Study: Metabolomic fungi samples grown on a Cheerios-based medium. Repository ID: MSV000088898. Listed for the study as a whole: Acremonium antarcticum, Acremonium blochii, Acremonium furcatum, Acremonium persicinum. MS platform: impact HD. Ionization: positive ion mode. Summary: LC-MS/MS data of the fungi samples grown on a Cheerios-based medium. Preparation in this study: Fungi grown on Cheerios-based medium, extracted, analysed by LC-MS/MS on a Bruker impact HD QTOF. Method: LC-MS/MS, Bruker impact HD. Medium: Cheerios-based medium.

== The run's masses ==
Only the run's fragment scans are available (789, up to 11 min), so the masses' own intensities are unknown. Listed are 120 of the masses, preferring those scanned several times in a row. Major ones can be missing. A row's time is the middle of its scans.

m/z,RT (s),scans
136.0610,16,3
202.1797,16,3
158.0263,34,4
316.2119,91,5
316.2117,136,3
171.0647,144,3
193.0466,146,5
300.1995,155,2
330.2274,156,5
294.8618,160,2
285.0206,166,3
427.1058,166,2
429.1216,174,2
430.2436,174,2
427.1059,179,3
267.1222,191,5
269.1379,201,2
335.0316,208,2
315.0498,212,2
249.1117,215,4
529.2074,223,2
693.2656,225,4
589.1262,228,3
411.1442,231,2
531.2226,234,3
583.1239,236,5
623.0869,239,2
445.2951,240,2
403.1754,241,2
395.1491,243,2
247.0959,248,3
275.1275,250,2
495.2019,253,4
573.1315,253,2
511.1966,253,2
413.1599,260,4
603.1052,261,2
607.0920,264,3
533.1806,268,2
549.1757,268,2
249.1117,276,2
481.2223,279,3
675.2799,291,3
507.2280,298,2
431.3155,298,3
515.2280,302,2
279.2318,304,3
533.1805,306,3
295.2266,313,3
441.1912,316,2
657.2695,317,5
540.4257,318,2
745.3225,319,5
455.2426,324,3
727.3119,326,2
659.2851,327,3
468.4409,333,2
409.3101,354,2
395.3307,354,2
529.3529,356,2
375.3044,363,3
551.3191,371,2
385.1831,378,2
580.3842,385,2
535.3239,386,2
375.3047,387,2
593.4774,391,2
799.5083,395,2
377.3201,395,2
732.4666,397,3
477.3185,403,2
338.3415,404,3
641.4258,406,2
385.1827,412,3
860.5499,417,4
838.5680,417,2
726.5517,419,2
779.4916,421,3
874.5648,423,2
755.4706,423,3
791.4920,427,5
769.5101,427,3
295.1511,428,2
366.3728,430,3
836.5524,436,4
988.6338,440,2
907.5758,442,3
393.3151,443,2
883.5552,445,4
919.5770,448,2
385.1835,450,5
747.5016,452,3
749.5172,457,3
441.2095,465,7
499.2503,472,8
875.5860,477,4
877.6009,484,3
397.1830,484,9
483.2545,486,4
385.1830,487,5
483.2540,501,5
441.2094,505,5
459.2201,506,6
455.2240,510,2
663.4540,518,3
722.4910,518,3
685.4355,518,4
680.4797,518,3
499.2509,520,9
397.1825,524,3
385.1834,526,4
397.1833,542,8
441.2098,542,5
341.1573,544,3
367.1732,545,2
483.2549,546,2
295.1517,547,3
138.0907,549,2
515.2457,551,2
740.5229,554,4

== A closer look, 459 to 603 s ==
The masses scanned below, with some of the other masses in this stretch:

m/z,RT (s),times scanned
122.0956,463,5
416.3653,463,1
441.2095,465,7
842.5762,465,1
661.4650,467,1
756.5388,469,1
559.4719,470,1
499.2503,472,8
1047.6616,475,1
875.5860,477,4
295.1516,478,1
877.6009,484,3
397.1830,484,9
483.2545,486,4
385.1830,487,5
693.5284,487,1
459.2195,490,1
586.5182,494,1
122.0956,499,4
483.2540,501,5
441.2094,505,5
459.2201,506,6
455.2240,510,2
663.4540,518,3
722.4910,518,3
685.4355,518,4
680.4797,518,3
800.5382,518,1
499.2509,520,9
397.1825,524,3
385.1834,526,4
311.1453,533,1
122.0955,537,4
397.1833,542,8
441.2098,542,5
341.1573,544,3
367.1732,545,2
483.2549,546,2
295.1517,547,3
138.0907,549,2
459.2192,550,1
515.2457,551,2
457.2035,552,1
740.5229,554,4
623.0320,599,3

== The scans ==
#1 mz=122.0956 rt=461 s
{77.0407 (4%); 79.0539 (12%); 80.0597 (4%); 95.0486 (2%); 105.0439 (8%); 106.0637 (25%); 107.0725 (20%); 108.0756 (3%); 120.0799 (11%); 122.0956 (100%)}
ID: Ion formula probably C8H12N+. This scan alone may not settle the call.
Peak formulas, by exact mass:
  79.0539 = C6H7+
  106.0637 = C7H8N+
  107.0725 = C7H9N+•
  122.0956 = precursor
Ranked candidates for C8H11N [M+H]+:
  2,4,6-Trimethylpyridine, Cc1cc(C)nc(C)c1: 24%
  2,3,6-trimethylpyridine, Cc1ccc(C)c(C)n1: 3%
  other: 73%

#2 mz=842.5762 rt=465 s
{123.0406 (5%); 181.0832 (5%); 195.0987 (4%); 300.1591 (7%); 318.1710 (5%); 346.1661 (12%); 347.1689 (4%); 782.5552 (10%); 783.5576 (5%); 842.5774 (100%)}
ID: Neutral losses: C2H4O2 to 782.5552. No confident formula. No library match.

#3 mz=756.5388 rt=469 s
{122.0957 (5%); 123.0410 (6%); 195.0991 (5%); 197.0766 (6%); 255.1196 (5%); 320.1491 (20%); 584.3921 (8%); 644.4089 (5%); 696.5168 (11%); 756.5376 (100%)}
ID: Neutral losses: C2H4O2 to 696.5168. By mass alone: 122.0957 C8H12N+. No confident formula. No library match.

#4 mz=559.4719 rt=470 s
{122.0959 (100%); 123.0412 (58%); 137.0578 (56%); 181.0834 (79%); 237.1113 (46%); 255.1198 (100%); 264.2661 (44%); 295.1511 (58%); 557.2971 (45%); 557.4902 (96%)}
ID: Ion formula probably C36H63O4+. This scan alone may not settle the call. Some main peaks are unassigned, so the spectrum may be mixed.

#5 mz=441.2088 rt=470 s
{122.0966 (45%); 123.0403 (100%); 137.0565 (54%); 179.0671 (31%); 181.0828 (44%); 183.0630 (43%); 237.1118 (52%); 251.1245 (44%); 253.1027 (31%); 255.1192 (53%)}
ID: Ion C20H34NaO9+, likely [M+Na]+ of C20H34O9; structure open. This scan alone may not settle the call.
Peak formulas, by exact mass:
  179.0671 = C8H12NaO3+
  181.0828 = C8H14NaO3+
  237.1118 = C13H17O4+
  251.1245 = C12H20NaO4+
  253.1027 = C11H18NaO5+
  255.1192 = C11H20NaO5+

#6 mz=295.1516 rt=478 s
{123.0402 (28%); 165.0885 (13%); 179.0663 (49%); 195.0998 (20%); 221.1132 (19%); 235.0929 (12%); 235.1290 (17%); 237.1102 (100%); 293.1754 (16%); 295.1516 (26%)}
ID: Ion C14H24NaO5+, likely [M+Na]+ of C14H24O5; structure open. This scan alone may not settle the call.
Peak formulas, by exact mass:
  165.0885 = C8H14NaO2+
  179.0663 = C8H12NaO3+
  195.0998 = C11H15O3+
  221.1132 = C11H18NaO3+
  235.0929 = C11H16NaO4+
  235.1290 = C12H20NaO3+
  295.1516 = precursor

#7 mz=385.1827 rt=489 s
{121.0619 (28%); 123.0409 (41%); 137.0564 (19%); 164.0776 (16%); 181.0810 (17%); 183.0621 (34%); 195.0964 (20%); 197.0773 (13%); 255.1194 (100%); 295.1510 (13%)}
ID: Ion formula probably C17H30NaO8+.
Peak formulas, by exact mass:
  121.0619 = C6H10NaO+
  183.0621 = C7H12NaO4+
  197.0773 = C8H14NaO4+
  255.1194 = C11H20NaO5+
  295.1510 = C14H24NaO5+

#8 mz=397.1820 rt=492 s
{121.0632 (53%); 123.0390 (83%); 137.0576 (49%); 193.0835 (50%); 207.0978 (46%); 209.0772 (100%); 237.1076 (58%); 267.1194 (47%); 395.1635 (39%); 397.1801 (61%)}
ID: Ion C18H30NaO8+, likely [M+Na]+ of C18H30O8; structure open. This scan alone may not settle the call.
Peak formulas, by exact mass:
  193.0835 = C9H14NaO3+
  207.0978 = C10H16NaO3+
  209.0772 = C9H14NaO4+
  237.1076 = C11H18NaO4+
  267.1194 = C12H20NaO5+
  397.1801 = precursor

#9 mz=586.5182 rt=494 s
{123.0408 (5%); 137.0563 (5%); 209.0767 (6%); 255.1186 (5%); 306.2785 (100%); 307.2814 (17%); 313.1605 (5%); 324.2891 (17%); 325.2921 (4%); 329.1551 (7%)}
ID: Ion C38H68NO3+, likely [M+H]+ of C38H67NO3; structure open. Likely class: Fatty Acyls. This scan alone may not settle the call.
Peak formulas, by exact mass:
  306.2785 = C20H36NO+
  324.2891 = C20H38NO2+
Ranked candidates for C38H67NO3 [M+H]+:
  CCCCCC=CCC=CCCCCCCCC(=O)NCCOC(=O)CCCCCCCC=CCC=CCCCCC (in silico): 14%
  CCCCCC=CCC=CCCCCCCCC(=O)N(CCO)C(=O)CCCCCCCC=CCC=CCCCCC: 11%
  other: 75%

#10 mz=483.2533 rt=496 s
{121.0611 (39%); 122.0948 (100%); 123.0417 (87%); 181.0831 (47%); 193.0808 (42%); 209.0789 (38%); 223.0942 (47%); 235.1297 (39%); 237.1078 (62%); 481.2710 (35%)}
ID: Ion formula probably C23H40NaO9+. This scan alone may not settle the call.
Peak formulas, by exact mass:
  121.0611 = C6H10NaO+
  181.0831 = C8H14NaO3+
  209.0789 = C11H13O4+
  223.0942 = C10H16NaO4+
  235.1297 = C12H20NaO3+
  237.1078 = C11H18NaO4+

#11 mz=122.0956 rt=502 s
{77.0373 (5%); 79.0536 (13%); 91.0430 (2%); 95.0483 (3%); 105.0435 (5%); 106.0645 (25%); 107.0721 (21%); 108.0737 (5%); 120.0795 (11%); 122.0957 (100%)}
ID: Ion C8H12N+, likely [M+H]+ of C8H11N; structure open.
Peak formulas, by exact mass:
  77.0373 = C6H5+
  79.0536 = C6H7+
  106.0645 = C7H8N+
  107.0721 = C7H9N+•
  122.0957 = precursor
Ranked candidates for C8H11N [M+H]+:
  2,4,6-Trimethylpyridine, Cc1cc(C)nc(C)c1: 21%
  3,5-Xylidine, Cc1cc(C)cc(N)c1: 4%
  2,3-Xylidine, Cc1cccc(N)c1C: 3%
  2,4-Dimethylaniline, Cc1ccc(N)c(C)c1: 3%
  other: 69%

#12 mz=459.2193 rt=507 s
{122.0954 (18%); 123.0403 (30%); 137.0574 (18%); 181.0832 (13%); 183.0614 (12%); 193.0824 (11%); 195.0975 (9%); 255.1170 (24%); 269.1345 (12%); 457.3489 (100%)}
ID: Likely magnesium adduct ion: MgC16H38N3O8Cl+.

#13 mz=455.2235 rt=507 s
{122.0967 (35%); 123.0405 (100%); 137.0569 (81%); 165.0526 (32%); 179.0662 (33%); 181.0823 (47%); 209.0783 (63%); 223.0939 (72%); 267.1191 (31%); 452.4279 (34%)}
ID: Ion C21H36NaO9+, likely [M+Na]+ of C21H36O9; structure open. This scan alone may not settle the call.
Peak formulas, by exact mass:
  179.0662 = C8H12NaO3+
  181.0823 = C8H14NaO3+
  209.0783 = C9H14NaO4+
  223.0939 = C10H16NaO4+
  267.1191 = C12H20NaO5+

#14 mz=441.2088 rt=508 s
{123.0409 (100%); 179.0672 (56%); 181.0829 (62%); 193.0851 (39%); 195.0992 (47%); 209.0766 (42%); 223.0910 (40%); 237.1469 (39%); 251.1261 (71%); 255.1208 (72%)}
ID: Ion C20H34NaO9+, likely [M+Na]+ of C20H34O9; structure open. This scan alone may not settle the call.
Peak formulas, by exact mass:
  179.0672 = C8H12NaO3+
  181.0829 = C8H14NaO3+
  193.0851 = C11H13O3+
  195.0992 = C9H16NaO3+
  209.0766 = C9H14NaO4+
  237.1469 = C14H21O3+
  251.1261 = C14H19O4+
  255.1208 = C13H19O5+

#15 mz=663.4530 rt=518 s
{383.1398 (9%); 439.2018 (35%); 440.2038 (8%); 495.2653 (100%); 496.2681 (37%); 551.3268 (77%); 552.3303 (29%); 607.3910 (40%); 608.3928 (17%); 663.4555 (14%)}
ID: [M+H]+ of Tris(2,4-di-tert-butylphenyl)phosphate (C42H63O4P); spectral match. CC(C)(C)c1ccc(OP(=O)(Oc2ccc(C(C)(C)C)cc2C(C)(C)C)Oc2ccc(C(C)(C)C)cc2C(C)(C)C)c(C(C)(C)C)c1.
Peak formulas, by exact mass:
  383.1398 = C22H24O4P+
  439.2018 = C26H32O4P+
  495.2653 = C30H40O4P+
  551.3268 = C34H48O4P+
  607.3910 = C38H56O4P+
  663.4555 = precursor

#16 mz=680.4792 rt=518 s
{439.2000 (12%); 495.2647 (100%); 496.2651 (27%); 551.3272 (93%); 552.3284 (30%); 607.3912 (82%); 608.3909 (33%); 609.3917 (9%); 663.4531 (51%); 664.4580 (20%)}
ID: Appears at about the same time as scan 15, and together they fit one molecule, C42H63O4P, as [M+H]+ there and [M+NH4]+ here. Likely Tris(2,4-di-tert-butylphenyl)phosphate, CC(C)(C)c1ccc(OP(=O)(Oc2ccc(C(C)(C)C)cc2C(C)(C)C)Oc2ccc(C(C)(C)C)cc2C(C)(C)C)c(C(C)(C)C)c1 (C42H63O4P, [M+NH4]+). Likely class: Organic phosphoric acids and derivatives.
Peak formulas, by exact mass:
  439.2000 = C26H32O4P+
  495.2647 = C30H40O4P+
  551.3272 = C34H48O4P+
  607.3912 = C38H56O4P+
  663.4531 = C42H64O4P+
Ranked candidates for C42H63O4P [M+NH4]+:
  Tris(2,4-di-tert-butylphenyl)phosphate, CC(C)(C)c1ccc(OP(=O)(Oc2ccc(C(C)(C)C)cc2C(C)(C)C)Oc2ccc(C(C)(C)C)cc2C(C)(C)C)c(C(C)(C)C)c1: 80%
  other: 20%

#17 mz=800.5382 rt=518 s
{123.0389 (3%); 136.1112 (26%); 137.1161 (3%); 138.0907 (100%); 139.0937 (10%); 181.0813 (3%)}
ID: By mass alone: 138.0907 C8H12NO+, 136.1112 C9H14N+. No confident formula. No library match.

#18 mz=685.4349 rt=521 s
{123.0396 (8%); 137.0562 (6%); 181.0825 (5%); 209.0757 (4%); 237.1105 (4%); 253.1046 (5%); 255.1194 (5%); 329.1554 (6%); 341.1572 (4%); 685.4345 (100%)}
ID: Elutes with scan 15, and together they fit one molecule, C42H63O4P, as [M+H]+ there and [M+Na]+ here. That would make the ion C42H63NaO4P+.

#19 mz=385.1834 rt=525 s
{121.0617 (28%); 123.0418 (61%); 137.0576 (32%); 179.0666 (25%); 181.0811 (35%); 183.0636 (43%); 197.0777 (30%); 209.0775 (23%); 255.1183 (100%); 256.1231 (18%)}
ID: Ion formula probably C17H30NaO8+.
Peak formulas, by exact mass:
  121.0617 = C6H10NaO+
  179.0666 = C8H12NaO3+
  183.0636 = C9H11O4+
  197.0777 = C8H14NaO4+
  209.0775 = C9H14NaO4+
  255.1183 = C11H20NaO5+

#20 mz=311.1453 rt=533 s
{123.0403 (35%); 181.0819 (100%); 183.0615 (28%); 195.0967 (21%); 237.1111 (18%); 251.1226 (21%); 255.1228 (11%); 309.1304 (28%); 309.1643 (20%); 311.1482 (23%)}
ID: Neutral losses: C2H4O2 to 251.1226. No confident formula. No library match.

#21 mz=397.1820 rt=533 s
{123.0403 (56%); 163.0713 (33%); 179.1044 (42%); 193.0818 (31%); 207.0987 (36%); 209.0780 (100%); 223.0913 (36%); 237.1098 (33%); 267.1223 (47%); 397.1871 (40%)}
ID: Ion C18H30NaO8+, likely [M+Na]+ of C18H30O8; structure open. This scan alone may not settle the call.
Peak formulas, by exact mass:
  163.0713 = C8H12NaO2+
  179.1044 = C9H16NaO2+
  193.0818 = C9H14NaO3+
  207.0987 = C10H16NaO3+
  209.0780 = C9H14NaO4+
  267.1223 = C14H19O5+

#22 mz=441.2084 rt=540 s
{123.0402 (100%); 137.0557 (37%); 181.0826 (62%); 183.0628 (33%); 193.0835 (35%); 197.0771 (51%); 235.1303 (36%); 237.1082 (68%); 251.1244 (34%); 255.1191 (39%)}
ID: Ion C20H34NaO9+, likely [M+Na]+ of C20H34O9; structure open. This scan alone may not settle the call.
Peak formulas, by exact mass:
  181.0826 = C8H14NaO3+
  183.0628 = C7H12NaO4+
  193.0835 = C9H14NaO3+
  197.0771 = C8H14NaO4+
  235.1303 = C12H20NaO3+
  237.1082 = C11H18NaO4+
  251.1244 = C12H20NaO4+
  255.1191 = C11H20NaO5+

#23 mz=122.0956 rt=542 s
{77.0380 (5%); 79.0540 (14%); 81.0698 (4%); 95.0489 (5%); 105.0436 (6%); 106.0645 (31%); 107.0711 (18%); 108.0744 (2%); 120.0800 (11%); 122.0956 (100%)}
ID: Ion C8H12N+, likely [M+H]+ of C8H11N; structure open.
Peak formulas, by exact mass:
  77.0380 = C6H5+
  79.0540 = C6H7+
  81.0698 = C6H9+
  106.0645 = C7H8N+
  122.0956 = precursor
Ranked candidates for C8H11N [M+H]+:
  2,4,6-Trimethylpyridine, Cc1cc(C)nc(C)c1: 21%
  3,5-Xylidine, Cc1cc(C)cc(N)c1: 4%
  2,3-Xylidine, Cc1cccc(N)c1C: 3%
  2,4-Dimethylaniline, Cc1ccc(N)c(C)c1: 3%
  other: 69%

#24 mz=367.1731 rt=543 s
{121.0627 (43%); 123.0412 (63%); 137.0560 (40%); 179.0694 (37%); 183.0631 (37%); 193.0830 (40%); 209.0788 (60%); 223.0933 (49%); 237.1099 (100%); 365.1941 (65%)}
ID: Ion C17H28NaO7+, likely [M+Na]+ of C17H28O7; structure open. This scan alone may not settle the call.
Peak formulas, by exact mass:
  121.0627 = C6H10NaO+
  179.0694 = C10H11O3+
  193.0830 = C9H14NaO3+
  209.0788 = C11H13O4+
  223.0933 = C10H16NaO4+

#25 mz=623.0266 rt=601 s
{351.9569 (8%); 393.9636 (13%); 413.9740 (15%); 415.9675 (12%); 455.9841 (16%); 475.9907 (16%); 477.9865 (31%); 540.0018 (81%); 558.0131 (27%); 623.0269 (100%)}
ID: Reads as inorganic or metal-containing ion.

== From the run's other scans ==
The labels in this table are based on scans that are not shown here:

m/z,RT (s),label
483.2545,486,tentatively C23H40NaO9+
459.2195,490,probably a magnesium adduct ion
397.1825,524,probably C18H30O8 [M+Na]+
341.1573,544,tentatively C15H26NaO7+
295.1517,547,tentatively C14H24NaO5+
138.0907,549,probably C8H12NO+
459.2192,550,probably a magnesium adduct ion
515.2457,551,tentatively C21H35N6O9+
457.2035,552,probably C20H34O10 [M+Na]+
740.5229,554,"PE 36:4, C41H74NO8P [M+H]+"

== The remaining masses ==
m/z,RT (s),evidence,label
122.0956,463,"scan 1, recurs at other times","tentatively C8H12N+ (perhaps background, or a peak's tail)"
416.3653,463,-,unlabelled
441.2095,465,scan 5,probably C20H34O9 [M+Na]+
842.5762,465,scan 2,unlabelled
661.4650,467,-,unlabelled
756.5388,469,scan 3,unlabelled
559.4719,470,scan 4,tentatively C36H63O4+ (the spectrum may be mixed)
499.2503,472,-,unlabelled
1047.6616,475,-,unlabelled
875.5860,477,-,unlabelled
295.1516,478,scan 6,probably C14H24O5 [M+Na]+
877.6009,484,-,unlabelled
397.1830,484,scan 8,probably C18H30O8 [M+Na]+
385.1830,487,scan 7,tentatively C17H30NaO8+
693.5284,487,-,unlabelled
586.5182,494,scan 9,probably C38H67NO3 [M+H]+
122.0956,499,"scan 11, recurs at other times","probably C8H11N [M+H]+ (perhaps background, or a peak's tail)"
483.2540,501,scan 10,tentatively C23H40NaO9+
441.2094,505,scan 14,probably C20H34O9 [M+Na]+
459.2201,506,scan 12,probably a magnesium adduct ion
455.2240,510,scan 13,probably C21H36O9 [M+Na]+
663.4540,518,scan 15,"putatively Tris(2,4-di-tert-butylphenyl)phosphate, C42H63O4P [M+H]+, usually a lab contaminant"
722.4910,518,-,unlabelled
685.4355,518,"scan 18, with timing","probably [M+Na]+ of the molecule that gives 663.4540 (putatively Tris(2,4-di-tert-butylphenyl)phosphate), usually a lab contaminant"
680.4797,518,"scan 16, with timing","probably [M+NH4]+ of the molecule that gives 663.4540 (putatively Tris(2,4-di-tert-butylphenyl)phosphate), usually a lab contaminant"
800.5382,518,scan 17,unlabelled
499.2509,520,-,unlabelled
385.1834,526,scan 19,tentatively C17H30NaO8+
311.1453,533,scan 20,unlabelled
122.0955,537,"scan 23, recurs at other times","probably C8H11N [M+H]+ (perhaps background, or a peak's tail)"
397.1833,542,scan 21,probably C18H30O8 [M+Na]+
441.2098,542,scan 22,probably C20H34O9 [M+Na]+
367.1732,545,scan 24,probably C17H28O7 [M+Na]+
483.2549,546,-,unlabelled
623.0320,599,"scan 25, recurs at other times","probably an inorganic or metal-containing ion (perhaps background, or a peak's tail)"

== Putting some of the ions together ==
- At 518 s, 3 masses probably come from one molecule, putatively Tris(2,4-di-tert-butylphenyl)phosphate (C42H63O4P), usually a lab contaminant: 663.4540 [M+H]+, 685.4355 [M+Na]+ and 680.4797 [M+NH4]+.